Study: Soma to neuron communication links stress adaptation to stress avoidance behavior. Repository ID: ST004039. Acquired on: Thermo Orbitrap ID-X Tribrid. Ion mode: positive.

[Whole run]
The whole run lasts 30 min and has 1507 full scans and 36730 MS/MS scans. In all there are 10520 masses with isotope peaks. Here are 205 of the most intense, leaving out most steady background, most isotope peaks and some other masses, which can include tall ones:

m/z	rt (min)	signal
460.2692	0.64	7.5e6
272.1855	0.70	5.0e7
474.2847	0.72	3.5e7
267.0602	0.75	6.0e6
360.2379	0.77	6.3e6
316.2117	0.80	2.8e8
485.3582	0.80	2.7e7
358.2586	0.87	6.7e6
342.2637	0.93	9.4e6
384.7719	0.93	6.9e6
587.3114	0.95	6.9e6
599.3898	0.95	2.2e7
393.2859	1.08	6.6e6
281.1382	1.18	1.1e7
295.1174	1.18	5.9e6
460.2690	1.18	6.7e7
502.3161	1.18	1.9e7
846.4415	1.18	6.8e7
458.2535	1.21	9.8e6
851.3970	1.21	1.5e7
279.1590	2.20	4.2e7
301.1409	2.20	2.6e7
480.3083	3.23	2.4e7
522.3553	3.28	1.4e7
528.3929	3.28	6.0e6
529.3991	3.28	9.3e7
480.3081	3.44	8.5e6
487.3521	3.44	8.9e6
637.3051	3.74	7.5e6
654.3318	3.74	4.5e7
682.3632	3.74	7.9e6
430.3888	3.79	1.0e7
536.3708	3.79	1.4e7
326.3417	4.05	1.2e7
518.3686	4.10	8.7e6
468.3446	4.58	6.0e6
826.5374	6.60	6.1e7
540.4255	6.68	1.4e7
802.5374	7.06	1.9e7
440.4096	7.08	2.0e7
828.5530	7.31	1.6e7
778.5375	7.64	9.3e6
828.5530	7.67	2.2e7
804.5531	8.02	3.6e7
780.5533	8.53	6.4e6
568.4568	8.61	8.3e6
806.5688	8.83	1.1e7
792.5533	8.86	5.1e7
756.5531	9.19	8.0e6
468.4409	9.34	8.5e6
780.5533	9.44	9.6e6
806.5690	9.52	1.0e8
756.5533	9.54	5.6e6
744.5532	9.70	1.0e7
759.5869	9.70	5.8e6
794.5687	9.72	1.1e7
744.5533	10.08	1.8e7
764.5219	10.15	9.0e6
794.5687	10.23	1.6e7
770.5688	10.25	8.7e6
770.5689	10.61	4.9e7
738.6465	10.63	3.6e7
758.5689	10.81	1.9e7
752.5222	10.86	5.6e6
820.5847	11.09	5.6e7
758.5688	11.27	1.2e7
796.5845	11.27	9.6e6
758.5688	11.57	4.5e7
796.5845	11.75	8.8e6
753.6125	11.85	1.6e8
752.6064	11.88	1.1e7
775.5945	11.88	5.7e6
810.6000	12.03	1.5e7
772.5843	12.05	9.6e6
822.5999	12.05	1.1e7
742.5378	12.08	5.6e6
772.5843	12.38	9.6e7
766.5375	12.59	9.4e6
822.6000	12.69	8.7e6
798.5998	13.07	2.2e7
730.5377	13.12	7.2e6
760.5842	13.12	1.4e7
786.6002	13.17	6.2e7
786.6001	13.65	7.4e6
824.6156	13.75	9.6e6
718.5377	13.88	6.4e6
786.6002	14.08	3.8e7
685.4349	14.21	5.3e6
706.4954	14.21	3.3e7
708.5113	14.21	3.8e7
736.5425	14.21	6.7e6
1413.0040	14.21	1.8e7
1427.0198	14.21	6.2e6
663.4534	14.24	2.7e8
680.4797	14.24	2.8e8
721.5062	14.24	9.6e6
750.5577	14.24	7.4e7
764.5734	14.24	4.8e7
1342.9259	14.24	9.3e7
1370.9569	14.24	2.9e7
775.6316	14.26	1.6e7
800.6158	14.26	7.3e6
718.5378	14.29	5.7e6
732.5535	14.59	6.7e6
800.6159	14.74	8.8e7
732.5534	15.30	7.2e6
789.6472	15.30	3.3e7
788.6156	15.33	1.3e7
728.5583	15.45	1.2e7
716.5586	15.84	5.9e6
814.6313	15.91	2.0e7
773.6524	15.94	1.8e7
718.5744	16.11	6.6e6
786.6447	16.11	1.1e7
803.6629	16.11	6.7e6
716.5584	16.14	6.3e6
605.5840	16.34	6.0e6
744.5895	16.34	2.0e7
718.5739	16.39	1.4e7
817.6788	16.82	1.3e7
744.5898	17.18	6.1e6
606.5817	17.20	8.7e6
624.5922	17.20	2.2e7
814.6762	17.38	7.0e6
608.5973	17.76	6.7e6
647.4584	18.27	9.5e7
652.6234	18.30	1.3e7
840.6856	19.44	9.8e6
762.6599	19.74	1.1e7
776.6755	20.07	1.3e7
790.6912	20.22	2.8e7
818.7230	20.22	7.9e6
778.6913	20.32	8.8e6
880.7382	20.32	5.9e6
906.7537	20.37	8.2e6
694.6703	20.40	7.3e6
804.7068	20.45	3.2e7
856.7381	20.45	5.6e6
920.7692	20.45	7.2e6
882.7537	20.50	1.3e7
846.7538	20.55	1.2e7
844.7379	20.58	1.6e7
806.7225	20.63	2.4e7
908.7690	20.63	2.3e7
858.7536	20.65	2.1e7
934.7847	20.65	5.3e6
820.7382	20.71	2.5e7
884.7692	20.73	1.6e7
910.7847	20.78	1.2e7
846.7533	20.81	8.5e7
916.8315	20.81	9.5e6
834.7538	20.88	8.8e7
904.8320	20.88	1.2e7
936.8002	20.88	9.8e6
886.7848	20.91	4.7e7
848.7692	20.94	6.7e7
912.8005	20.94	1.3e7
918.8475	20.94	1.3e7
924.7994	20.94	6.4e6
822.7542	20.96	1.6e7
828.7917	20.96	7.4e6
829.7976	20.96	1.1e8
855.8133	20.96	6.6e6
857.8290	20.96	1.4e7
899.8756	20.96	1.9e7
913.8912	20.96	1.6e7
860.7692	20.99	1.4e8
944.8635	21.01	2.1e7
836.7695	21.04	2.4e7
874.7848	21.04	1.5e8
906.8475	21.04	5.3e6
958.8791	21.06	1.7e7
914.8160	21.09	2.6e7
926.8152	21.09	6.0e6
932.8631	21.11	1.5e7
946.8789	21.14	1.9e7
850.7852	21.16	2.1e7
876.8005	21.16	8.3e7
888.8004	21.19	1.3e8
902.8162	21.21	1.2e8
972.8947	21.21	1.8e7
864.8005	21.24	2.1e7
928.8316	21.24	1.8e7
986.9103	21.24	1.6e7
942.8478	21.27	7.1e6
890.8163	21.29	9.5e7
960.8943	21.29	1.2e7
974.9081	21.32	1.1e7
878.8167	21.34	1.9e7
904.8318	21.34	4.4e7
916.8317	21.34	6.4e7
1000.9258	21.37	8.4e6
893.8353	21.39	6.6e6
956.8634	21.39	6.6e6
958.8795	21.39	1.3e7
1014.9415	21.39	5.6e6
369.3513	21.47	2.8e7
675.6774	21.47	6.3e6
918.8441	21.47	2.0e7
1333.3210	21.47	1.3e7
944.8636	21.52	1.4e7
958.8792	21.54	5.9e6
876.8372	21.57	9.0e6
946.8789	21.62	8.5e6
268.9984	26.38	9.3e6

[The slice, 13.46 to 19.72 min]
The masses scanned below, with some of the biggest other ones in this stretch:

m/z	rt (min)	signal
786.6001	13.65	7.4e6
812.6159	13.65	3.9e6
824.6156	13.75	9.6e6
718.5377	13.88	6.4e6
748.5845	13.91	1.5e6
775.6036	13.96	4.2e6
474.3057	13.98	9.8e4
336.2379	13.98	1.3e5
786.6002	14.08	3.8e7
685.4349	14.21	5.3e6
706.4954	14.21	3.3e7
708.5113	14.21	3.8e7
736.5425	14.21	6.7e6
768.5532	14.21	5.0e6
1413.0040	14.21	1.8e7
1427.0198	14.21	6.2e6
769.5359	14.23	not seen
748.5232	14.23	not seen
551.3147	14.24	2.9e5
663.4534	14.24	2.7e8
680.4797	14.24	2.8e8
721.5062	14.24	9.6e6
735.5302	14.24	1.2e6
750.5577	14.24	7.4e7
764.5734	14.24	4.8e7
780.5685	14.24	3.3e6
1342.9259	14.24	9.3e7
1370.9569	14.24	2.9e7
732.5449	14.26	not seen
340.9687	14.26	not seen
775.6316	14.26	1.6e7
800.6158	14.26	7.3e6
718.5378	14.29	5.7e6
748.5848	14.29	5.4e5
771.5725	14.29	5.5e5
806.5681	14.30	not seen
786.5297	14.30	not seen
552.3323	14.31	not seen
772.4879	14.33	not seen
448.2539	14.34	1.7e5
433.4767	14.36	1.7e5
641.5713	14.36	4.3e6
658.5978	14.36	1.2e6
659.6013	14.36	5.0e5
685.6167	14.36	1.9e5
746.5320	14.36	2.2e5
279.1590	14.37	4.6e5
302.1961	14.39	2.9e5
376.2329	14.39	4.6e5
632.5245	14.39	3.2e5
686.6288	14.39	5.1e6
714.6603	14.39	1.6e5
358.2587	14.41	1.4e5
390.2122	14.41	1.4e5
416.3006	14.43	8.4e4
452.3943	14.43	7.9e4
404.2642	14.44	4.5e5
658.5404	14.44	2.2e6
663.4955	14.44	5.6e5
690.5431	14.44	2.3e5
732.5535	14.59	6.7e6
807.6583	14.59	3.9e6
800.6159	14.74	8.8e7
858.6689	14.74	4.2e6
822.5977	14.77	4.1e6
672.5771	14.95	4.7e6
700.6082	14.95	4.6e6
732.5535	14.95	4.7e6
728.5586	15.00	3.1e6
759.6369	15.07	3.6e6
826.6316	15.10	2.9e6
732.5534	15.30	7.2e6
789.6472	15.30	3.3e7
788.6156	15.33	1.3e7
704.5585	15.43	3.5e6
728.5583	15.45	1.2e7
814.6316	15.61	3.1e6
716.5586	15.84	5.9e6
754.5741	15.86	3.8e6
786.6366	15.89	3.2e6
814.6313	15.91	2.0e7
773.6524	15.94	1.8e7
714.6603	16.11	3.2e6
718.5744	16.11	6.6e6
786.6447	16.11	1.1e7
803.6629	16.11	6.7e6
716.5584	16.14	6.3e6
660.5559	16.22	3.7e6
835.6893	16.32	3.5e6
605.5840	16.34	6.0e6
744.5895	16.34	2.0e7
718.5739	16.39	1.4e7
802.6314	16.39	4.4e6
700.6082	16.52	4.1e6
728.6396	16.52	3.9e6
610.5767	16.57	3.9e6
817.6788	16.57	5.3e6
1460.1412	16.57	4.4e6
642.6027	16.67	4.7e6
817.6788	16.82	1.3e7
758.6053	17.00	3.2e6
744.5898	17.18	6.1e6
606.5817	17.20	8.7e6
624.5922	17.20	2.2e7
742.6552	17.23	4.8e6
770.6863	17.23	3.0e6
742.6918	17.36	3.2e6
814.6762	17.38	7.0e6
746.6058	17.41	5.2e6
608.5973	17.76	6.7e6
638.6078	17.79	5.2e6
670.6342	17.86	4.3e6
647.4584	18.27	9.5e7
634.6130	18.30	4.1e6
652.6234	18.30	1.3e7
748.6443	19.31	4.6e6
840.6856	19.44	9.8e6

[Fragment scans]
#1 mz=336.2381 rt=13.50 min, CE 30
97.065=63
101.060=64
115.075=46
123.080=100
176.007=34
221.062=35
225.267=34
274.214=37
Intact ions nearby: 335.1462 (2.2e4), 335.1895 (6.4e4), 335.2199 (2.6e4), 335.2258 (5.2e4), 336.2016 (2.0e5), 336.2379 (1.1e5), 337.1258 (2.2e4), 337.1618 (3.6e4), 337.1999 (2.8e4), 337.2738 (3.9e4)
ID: Assigned ions: 123.080 C8H11O+, 101.060 C5H9O2+. Tentative composition C16H34NO6+. The spectrum may be mixed.

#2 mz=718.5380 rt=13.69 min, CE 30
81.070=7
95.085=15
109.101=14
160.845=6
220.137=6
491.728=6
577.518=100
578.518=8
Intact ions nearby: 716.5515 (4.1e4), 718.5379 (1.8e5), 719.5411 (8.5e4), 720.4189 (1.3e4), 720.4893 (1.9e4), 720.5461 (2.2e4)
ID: phosphatidylethanolamine; PE 34:1; C39H76NO8P; [M+H]+. Only the total of carbons and double bonds is known.

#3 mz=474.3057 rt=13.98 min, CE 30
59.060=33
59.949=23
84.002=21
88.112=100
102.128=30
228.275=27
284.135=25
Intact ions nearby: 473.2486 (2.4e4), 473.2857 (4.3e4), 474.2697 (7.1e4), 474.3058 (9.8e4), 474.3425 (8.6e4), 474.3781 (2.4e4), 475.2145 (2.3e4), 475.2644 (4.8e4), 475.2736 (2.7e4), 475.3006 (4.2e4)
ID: Low-mass fragments fit 102.128 C6H16N+, 88.112 C5H14N+, 59.060 C2H7N2+. Formula: undetermined. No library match. The spectrum may be mixed.

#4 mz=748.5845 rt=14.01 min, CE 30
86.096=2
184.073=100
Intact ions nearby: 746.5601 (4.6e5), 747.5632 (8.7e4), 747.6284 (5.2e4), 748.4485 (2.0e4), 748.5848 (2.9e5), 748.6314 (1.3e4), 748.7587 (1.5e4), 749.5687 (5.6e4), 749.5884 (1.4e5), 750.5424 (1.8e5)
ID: Ion C41H83NO8P+, likely [M+H]+ of C41H82NO8P; structure open. Likely class: Glycerophospholipids.

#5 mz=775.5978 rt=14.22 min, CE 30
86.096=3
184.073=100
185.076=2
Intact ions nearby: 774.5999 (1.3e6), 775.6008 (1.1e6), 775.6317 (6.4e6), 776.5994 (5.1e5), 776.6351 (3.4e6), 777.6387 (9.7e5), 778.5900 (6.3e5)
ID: Tentative composition C42H84N2O8P+. Another ion of the same compound would help confirm this. The spectrum may be mixed.

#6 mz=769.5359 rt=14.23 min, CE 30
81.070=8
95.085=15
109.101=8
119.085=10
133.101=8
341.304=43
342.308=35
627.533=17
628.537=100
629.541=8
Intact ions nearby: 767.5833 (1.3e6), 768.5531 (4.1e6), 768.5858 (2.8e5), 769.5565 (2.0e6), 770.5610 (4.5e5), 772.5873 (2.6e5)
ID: Low-mass fragments fit 133.101 C10H13+, 119.085 C9H11+, 109.101 C8H13+, 95.085 C7H11+, 81.070 C6H9+. Formula: undetermined. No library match.

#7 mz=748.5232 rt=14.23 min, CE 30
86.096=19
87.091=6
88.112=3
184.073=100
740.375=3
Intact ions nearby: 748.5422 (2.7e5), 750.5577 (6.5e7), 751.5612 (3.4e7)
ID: Low-mass fragments fit 87.091 C4H11N2+, 86.096 C5H12N+. Formula: undetermined. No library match.

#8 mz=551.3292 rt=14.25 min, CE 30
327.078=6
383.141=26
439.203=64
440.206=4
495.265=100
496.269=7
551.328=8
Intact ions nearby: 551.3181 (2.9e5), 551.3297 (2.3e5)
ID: Precursor loses C4H8 to 495.265. Fragment formulas: 495.265 C30H40O4P+, 439.203 C26H32O4P+, 383.141 C22H24O4P+, 327.078 C18H16O4P+. Ion C34H48O4P+, likely [M+H]+ of C34H47O4P; structure open. The spectrum may be mixed.
Ranked candidates for C34H47O4P [M+H]+:
  bis(2,4-ditert-butylphenyl) phenyl phosphate, CC(C)(C)c1ccc(OP(=O)(Oc2ccccc2)Oc2ccc(C(C)(C)C)cc2C(C)(C)C)c(C(C)(C)C)c1: 28%
  CC(C)(C)c1ccc(OP(=O)(Oc2ccc(C(C)(C)C)cc2)Oc2ccc(C(C)(C)C)cc2C(C)(C)C)cc1 (in silico): 3%
  none of these: 69%

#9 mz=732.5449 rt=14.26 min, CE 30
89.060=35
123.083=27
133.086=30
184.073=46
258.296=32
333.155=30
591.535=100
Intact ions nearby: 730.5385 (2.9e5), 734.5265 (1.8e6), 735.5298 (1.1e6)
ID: Tentative composition C40H77NO8P+. The selected precursor is its M+2 isotope peak.

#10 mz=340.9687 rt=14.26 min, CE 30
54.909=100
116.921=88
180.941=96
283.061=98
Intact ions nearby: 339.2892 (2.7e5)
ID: Reads as inorganic or metal-containing ion.

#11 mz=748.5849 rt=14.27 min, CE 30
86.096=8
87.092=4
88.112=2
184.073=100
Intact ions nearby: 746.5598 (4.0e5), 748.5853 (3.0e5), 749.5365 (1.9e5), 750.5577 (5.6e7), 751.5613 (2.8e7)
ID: [M+H]+ of PC 33:0, C41H82NO8P (rule-based lipid annotation).

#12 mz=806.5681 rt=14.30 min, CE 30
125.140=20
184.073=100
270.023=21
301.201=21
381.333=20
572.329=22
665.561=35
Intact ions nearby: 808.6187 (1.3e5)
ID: phosphatidylcholine; PC 38:6; C46H80NO8P; [M+H]+.

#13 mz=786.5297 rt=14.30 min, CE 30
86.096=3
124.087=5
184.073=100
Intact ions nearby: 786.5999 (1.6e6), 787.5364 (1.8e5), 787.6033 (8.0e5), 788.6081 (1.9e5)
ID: Tentative composition C42H77NO10P+. Likely class: Glycerophospholipids.

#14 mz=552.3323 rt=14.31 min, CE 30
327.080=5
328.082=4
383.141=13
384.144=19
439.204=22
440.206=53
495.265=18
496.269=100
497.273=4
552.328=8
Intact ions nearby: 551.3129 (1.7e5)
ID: Precursor loses C4H8 to 496.269. Formula candidates: C33H46NO6+, score 0.51. Assuming C33H46NO6+: peaks explained: 496.269 C29H38NO6+, 440.206 C25H30NO6+. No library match.

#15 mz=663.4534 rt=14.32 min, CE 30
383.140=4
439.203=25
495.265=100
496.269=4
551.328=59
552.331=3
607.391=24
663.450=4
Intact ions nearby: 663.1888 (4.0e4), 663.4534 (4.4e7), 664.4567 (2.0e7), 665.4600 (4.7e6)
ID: Neutral losses: C4H8 (butene) to 607.391. [M+H]+, C42H63O4P, c1(C(C)(C)C)ccc(OP(=O)(Oc2ccc(C(C)(C)C)cc2C(C)(C)C)Oc2ccc(C(C)(C)C)cc2C(C)(C)C)c(C(C)(C)C)c1, Tris(2,4-di-tert-butylphenyl)phosphate [level 2]. Compound class: Organic acids and derivatives / Organic phosphoric acids and derivatives.

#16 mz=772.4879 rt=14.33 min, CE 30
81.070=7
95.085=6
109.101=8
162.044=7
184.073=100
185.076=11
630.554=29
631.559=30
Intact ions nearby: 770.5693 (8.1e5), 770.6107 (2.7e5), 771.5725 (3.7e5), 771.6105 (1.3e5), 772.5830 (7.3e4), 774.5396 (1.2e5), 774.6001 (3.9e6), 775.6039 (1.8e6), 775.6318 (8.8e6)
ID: Level 3: PC 36:9 | C44H70NO8P | [M+H]+.

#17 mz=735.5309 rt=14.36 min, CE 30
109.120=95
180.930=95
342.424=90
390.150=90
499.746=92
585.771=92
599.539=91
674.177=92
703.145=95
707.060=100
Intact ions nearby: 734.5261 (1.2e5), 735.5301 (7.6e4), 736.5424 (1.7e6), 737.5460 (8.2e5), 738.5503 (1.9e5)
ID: Tentative composition C43H76O7P+. Another ion of the same compound would help confirm this. Some main peaks are unassigned, so the spectrum may be mixed.

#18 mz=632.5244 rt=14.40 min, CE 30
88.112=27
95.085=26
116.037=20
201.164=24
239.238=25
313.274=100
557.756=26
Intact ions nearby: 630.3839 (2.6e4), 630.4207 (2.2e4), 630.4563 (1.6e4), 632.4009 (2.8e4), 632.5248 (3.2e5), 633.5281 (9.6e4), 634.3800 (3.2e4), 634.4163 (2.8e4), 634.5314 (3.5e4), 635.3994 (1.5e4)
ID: Peaks explained: 313.274 C19H37O3+, 95.085 C7H11+. Tentative composition C39H70NO5+.

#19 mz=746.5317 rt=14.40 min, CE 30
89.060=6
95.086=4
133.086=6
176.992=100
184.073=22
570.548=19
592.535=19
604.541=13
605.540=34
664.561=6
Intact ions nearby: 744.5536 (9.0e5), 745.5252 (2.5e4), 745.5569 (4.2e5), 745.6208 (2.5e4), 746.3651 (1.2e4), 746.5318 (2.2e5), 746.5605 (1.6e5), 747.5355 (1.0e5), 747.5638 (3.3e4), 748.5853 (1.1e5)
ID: Low-mass fragments fit 133.086 C6H13O3+, 89.060 C4H9O2+. Formula: undetermined. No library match.

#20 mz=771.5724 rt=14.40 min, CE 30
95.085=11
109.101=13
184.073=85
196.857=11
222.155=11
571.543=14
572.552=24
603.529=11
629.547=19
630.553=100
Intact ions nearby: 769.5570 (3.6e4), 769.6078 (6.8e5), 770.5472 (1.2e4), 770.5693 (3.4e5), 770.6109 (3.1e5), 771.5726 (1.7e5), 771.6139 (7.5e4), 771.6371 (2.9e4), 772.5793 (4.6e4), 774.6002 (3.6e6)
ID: Precursor loses C2H8NO4P to 630.553. Ion formula C43H81NO8P+; adduct and structure open. Likely class: Glycerophospholipids. The selected precursor is its M+1 isotope peak.

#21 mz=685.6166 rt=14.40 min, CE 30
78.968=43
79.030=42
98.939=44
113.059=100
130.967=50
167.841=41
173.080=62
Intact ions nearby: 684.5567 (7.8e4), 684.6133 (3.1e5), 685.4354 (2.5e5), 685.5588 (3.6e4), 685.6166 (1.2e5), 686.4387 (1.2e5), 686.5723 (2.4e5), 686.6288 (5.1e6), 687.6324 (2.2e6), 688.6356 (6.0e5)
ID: Tentative composition C41H82NO6+. The selected precursor is its M+1 isotope peak. The spectrum may be mixed.

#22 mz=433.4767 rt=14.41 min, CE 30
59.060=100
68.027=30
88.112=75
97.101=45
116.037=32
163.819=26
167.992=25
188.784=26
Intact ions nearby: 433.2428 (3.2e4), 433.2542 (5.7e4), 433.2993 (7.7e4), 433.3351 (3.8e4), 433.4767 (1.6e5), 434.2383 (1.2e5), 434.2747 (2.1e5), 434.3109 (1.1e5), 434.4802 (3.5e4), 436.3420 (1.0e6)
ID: Low-mass fragments fit 97.101 C7H13+, 88.112 C5H14N+, 59.060 C2H7N2+. Formula: undetermined. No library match. The spectrum may be mixed.

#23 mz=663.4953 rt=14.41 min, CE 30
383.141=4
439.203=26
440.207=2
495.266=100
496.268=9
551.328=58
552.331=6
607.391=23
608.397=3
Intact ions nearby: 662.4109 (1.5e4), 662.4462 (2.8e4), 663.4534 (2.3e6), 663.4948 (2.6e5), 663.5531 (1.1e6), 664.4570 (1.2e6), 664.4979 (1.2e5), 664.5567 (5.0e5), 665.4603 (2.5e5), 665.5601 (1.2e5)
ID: Ion formula C41H68NaO5+; adduct and structure open. Another ion of the same compound would help confirm this. Some main peaks are unassigned, so the spectrum may be mixed. The spectrum may be mixed.

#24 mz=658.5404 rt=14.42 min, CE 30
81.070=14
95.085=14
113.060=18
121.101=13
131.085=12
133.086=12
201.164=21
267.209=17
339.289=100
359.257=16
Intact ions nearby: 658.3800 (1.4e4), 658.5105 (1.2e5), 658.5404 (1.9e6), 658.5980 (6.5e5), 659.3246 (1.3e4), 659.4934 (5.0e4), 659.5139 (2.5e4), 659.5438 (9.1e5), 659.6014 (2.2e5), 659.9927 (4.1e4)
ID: Tentative composition C41H72NO5+.

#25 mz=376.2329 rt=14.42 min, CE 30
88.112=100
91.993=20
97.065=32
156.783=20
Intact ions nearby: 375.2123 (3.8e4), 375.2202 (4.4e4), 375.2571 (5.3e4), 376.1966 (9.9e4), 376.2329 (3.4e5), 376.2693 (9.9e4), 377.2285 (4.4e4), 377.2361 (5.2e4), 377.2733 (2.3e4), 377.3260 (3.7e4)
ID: Tentative composition C18H34NO7+. This scan alone may not settle the call.

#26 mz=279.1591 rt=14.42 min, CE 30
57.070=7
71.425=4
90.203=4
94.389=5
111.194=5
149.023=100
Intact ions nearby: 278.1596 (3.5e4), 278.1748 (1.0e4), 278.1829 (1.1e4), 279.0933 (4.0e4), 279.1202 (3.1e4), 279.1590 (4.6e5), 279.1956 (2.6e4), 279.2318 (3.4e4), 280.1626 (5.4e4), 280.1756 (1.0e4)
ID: Ion C16H23O4+, likely [M+H]+ of C16H22O4; structure open. Likely class: Benzene and substituted derivatives. This scan alone may not settle the call.
Ranked candidates for C16H22O4 [M+H]+:
  Dibutyl phthalate, CCCCOC(=O)c1ccccc1C(=O)OCCCC: 29%
  Diisobutyl phthalate, CC(C)COC(=O)c1ccccc1C(=O)OCC(C)C: 13%
  Octyl hydrogen phthalate, CCCCCCCCOC(=O)c1ccccc1C(=O)O: 3%
  2-Methyl butyl propyl phthalate, CCCOC(=O)c1ccccc1C(=O)OCC(C)CC: 3%
  none of these: 52%

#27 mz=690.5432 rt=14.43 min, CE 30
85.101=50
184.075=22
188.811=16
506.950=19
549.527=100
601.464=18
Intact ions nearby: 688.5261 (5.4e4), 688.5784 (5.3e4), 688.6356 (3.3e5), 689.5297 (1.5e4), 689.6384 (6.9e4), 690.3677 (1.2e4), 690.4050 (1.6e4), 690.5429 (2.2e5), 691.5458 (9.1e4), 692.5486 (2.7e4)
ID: Ion formula C38H77NO7P+; adduct and structure open. This scan alone may not settle the call.

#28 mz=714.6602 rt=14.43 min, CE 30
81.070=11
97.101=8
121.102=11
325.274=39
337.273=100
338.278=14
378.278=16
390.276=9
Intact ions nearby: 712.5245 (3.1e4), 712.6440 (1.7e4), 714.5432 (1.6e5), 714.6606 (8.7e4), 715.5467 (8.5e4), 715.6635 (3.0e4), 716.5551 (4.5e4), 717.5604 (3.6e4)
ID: Low-mass fragments fit 97.101 C7H13+, 81.070 C6H9+. Formula candidates: C43H88NO6+, score 0.95. Top candidate: [M+NH4]+ of C43H84O6. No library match. The spectrum may be mixed.

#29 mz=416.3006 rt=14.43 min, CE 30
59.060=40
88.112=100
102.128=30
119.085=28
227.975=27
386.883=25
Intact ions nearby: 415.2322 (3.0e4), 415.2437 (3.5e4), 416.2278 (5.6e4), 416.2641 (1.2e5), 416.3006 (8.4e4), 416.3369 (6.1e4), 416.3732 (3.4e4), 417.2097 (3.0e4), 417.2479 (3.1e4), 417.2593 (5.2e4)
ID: Low-mass fragments fit 119.085 C9H11+, 102.128 C6H16N+, 88.112 C5H14N+, 59.060 C2H7N2+. Formula: undetermined. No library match. The spectrum may be mixed.

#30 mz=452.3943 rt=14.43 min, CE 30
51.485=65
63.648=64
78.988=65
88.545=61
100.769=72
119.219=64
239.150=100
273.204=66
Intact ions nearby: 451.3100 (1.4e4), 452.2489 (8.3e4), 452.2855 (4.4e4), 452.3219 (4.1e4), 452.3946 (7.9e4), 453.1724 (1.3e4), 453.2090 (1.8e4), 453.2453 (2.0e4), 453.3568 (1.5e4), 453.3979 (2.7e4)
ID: Tentative composition C24H54NO6+. Some main peaks are unassigned, so the spectrum may be mixed. The spectrum may be mixed.

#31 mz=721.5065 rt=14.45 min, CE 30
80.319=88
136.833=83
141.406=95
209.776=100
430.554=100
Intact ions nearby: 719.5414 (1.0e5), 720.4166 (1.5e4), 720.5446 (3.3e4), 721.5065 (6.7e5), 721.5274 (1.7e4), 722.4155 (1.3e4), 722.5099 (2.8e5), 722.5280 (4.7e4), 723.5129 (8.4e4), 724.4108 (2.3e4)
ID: Tentative composition C44H70N2O4P+. Another ion of the same compound would help confirm this. Some main peaks are unassigned, so the spectrum may be mixed.

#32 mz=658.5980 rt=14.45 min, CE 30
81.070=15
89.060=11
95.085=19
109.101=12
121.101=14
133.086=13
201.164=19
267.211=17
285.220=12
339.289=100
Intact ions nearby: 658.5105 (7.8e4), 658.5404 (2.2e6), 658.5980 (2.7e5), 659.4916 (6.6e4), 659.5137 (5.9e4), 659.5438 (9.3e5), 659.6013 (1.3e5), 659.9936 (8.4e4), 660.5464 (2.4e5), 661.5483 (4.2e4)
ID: Low-mass fragments fit 133.086 C6H13O3+, 121.101 C9H13+, 109.101 C8H13+, 95.085 C7H11+, 81.070 C6H9+. Formula: undetermined. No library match. The spectrum may be mixed.

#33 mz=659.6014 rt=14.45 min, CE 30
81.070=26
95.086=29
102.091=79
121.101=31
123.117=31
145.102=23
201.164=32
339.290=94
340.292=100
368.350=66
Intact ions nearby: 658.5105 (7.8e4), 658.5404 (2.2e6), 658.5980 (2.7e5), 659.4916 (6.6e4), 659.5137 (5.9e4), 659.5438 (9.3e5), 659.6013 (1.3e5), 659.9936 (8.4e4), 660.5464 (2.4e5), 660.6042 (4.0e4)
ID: Low-mass fragments fit 123.117 C9H15+, 121.101 C9H13+, 102.091 C5H12NO+, 95.086 C7H11+, 81.070 C6H9+. Formula: undetermined. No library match. The spectrum may be mixed.

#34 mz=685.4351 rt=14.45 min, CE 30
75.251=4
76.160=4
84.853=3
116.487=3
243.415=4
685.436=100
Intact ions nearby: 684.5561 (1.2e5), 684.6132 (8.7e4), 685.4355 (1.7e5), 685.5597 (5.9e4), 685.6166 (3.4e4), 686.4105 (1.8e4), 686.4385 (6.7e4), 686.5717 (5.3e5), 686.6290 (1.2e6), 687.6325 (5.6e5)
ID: Elutes with scan 15, and together they fit one molecule, C42H63O4P, as [M+H]+ there and [M+Na]+ here. So this ion is probably C42H63NaO4P+.

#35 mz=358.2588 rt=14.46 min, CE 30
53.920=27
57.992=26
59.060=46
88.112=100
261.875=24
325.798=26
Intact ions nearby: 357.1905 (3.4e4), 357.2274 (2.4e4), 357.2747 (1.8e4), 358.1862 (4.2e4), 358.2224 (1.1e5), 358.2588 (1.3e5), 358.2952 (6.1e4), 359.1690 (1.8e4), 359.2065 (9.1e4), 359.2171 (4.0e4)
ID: Tentative composition C19H36NO5+. Another ion of the same compound would help confirm this. The spectrum may be mixed.

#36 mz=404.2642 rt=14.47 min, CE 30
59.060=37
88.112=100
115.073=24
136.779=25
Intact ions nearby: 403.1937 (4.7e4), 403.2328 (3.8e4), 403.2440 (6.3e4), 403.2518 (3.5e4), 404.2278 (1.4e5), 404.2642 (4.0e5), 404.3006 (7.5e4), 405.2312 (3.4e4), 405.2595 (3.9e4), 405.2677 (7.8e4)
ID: Tentative composition C20H38NO7+. This scan alone may not settle the call.

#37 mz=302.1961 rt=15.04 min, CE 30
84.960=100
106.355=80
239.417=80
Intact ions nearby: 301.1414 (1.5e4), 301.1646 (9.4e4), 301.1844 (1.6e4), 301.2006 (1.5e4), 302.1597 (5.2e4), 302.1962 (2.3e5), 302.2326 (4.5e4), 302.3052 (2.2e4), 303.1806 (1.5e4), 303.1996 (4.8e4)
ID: Tentative composition C15H28NO5+. This scan alone may not settle the call. Some main peaks are unassigned, so the spectrum may be mixed.

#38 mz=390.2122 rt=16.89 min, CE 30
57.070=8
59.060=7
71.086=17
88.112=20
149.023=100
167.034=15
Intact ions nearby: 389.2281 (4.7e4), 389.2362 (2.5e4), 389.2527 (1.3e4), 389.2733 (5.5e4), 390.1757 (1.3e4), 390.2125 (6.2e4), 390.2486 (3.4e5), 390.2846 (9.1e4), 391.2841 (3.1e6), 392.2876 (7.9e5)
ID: Low-mass fragments fit 88.112 C5H14N+, 71.086 C5H11+, 59.060 C2H7N2+, 57.070 C4H9+. Formula: undetermined. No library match. The spectrum may be mixed.

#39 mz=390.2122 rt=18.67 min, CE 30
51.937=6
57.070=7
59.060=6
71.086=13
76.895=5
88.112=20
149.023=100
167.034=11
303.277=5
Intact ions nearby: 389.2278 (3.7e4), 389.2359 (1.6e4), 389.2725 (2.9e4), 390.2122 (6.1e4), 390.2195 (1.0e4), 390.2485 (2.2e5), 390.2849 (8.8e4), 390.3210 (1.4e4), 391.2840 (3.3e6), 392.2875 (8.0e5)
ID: Low-mass fragments fit 88.112 C5H14N+, 71.086 C5H11+, 59.060 C2H7N2+, 57.070 C4H9+. Formula: undetermined. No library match. The spectrum may be mixed.

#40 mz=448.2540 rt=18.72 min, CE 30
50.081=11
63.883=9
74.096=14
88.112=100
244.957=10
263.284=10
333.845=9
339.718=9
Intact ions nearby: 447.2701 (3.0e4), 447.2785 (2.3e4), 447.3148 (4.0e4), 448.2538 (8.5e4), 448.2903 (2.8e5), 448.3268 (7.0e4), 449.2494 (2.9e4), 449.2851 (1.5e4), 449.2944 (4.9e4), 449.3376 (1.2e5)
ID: Low-mass fragments fit 88.112 C5H14N+, 74.096 C4H12N+. Formula: undetermined. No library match. The spectrum may be mixed.

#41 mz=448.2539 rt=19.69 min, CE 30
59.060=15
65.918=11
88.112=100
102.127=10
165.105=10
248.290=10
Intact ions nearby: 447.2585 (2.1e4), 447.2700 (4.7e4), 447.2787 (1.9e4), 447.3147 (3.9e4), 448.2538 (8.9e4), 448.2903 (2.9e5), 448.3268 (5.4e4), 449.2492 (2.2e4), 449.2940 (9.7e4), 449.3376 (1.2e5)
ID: Low-mass fragments fit 102.127 C6H16N+, 88.112 C5H14N+, 59.060 C2H7N2+. Formula: undetermined. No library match. The spectrum may be mixed.

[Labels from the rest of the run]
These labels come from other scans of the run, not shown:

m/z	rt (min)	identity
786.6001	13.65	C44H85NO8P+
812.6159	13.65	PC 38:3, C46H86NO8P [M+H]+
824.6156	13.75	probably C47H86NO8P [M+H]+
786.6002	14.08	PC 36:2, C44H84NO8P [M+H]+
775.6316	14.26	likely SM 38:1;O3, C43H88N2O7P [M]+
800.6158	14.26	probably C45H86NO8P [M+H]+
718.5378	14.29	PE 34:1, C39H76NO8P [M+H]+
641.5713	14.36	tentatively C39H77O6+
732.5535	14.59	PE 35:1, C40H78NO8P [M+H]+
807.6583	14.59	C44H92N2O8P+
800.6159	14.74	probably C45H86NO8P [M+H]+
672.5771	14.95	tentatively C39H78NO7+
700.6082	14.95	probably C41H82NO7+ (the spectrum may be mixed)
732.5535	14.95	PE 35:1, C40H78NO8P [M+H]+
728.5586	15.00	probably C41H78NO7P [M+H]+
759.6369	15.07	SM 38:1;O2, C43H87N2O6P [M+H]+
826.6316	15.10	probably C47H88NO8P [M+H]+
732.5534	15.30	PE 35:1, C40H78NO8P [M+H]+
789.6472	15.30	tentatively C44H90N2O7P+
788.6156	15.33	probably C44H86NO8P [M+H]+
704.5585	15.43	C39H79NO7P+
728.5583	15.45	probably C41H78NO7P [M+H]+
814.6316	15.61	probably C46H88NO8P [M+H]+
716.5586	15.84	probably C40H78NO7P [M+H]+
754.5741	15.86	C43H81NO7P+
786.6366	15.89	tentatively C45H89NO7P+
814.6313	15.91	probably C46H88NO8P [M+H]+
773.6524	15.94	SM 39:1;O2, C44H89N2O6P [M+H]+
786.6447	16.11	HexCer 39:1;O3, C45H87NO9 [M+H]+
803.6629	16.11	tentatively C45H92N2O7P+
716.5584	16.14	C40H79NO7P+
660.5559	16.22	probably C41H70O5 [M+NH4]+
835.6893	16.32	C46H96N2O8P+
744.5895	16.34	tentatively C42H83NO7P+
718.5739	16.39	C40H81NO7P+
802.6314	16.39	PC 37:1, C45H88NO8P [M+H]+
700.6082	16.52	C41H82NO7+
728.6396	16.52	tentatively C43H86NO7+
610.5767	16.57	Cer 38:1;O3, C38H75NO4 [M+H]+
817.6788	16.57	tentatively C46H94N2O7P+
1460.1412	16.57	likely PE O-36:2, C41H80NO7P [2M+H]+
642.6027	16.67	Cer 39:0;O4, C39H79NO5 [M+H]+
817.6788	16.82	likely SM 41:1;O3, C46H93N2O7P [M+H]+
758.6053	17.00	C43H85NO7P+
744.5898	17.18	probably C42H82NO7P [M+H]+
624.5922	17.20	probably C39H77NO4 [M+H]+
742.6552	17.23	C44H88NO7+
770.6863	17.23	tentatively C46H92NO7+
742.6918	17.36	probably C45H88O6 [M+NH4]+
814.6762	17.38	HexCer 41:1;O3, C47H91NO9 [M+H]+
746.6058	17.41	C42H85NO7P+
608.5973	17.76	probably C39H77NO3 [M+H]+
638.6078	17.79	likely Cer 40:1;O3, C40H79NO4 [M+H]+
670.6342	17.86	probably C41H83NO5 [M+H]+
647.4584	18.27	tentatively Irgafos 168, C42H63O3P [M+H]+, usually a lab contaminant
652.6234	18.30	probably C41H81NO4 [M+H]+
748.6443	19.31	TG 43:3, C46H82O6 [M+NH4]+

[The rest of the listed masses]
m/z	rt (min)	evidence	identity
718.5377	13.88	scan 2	PE 34:1, C39H76NO8P [M+H]+
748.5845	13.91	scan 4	probably C41H82NO8P [M+H]+
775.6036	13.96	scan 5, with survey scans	probably an isotope peak of 774.6000, and not the ion that its scan alone suggests
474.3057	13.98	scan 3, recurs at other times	unknown (perhaps background, or a peak's tail)
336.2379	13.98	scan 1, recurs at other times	tentatively C16H34NO6+ (the spectrum may be mixed) (perhaps background, or a peak's tail)
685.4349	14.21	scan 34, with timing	probably [M+Na]+ of the molecule that gives 663.4534 (putatively Tris(2,4-di-tert-butylphenyl)phosphate), usually a lab contaminant
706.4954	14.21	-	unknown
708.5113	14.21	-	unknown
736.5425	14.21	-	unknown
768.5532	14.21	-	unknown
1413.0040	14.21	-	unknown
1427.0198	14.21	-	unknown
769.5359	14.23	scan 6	unknown
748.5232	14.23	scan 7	unknown
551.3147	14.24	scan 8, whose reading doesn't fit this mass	unknown
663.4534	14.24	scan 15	putatively Tris(2,4-di-tert-butylphenyl)phosphate, C42H63O4P [M+H]+, usually a lab contaminant
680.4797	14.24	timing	probably [M+NH4]+ of the molecule that gives 663.4534 (putatively Tris(2,4-di-tert-butylphenyl)phosphate), usually a lab contaminant
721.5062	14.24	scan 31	tentatively C44H70N2O4P+ (the spectrum may be mixed)
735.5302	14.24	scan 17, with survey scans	probably an isotope peak of 734.5267, and not the ion that its scan alone suggests
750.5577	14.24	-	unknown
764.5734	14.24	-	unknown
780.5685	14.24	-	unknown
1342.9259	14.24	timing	probably [2M+NH4]+ of the molecule that gives 663.4534 (putatively Tris(2,4-di-tert-butylphenyl)phosphate), usually a lab contaminant
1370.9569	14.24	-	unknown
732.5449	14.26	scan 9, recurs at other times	perhaps an isotope peak of C40H77NO8P+ (not in the survey scan, so doubtful) (perhaps background, or a peak's tail)
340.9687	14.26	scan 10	probably an inorganic or metal-containing ion (not in the survey scan, so doubtful)
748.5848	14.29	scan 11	PC 33:0, C41H82NO8P [M+H]+
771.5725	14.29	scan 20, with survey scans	probably an isotope peak of 770.5662
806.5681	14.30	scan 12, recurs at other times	PC 38:6, C46H80NO8P [M+H]+ (not in the survey scan, so doubtful) (perhaps background, or a peak's tail)
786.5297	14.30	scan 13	tentatively C42H77NO10P+ (not in the survey scan, so doubtful)
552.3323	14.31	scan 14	unknown
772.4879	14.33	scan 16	PC 36:9, C44H70NO8P [M+H]+ (not in the survey scan, so doubtful)
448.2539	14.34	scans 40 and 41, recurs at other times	unknown (perhaps background, or a peak's tail)
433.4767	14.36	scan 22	unknown
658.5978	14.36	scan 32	unknown
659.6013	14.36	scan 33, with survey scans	probably an isotope peak of 658.5978
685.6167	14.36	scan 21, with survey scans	probably an isotope peak of 684.6132
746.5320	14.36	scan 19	unknown
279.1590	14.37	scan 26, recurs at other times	probably C16H22O4 [M+H]+ (perhaps background, or a peak's tail)
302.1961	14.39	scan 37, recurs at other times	tentatively C15H28NO5+ (the spectrum may be mixed) (perhaps background, or a peak's tail)
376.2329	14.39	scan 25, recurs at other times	tentatively C18H34NO7+ (perhaps background, or a peak's tail)
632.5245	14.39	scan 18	tentatively C39H70NO5+
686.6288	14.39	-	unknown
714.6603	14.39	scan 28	unknown
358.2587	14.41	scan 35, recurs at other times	tentatively C19H36NO5+ (the spectrum may be mixed) (perhaps background, or a peak's tail)
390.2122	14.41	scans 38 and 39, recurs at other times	unknown (perhaps background, or a peak's tail)
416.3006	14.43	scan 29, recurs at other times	unknown (perhaps background, or a peak's tail)
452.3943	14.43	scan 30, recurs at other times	tentatively C24H54NO6+ (the spectrum may be mixed) (perhaps background, or a peak's tail)
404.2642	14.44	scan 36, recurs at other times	tentatively C20H38NO7+ (perhaps background, or a peak's tail)
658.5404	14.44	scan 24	tentatively C41H72NO5+
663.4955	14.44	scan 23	probably C41H68NaO5+ (the spectrum may be mixed)
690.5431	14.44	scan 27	probably C38H77NO7P+
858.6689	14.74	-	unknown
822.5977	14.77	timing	probably [M+Na]+ of the molecule that gives 800.6159 (C45H86NO8P)
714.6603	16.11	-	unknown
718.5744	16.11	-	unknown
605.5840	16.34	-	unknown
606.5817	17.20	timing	probably [M+H-H2O]+ of the molecule that gives 624.5922 (C39H77NO4)
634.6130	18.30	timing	probably [M+H-H2O]+ of the molecule that gives 652.6234 (C41H81NO4)
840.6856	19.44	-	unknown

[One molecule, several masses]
- At 14.24 min, 4 masses probably come from one molecule, putatively Tris(2,4-di-tert-butylphenyl)phosphate (C42H63O4P), usually a lab contaminant: 663.4534 [M+H]+, 685.4349 [M+Na]+, 680.4797 [M+NH4]+ and 1342.9259 [2M+NH4]+.
- At 14.74 min, 2 masses probably come from one molecule, C45H86NO8P: 800.6159 [M+H]+ and 822.5977 [M+Na]+.
- At 17.20 min, 2 masses probably come from one molecule, C39H77NO4: 624.5922 [M+H]+ and 606.5817 [M+H-H2O]+.
- At 18.30 min, 2 masses probably come from one molecule, C41H81NO4: 652.6234 [M+H]+ and 634.6130 [M+H-H2O]+.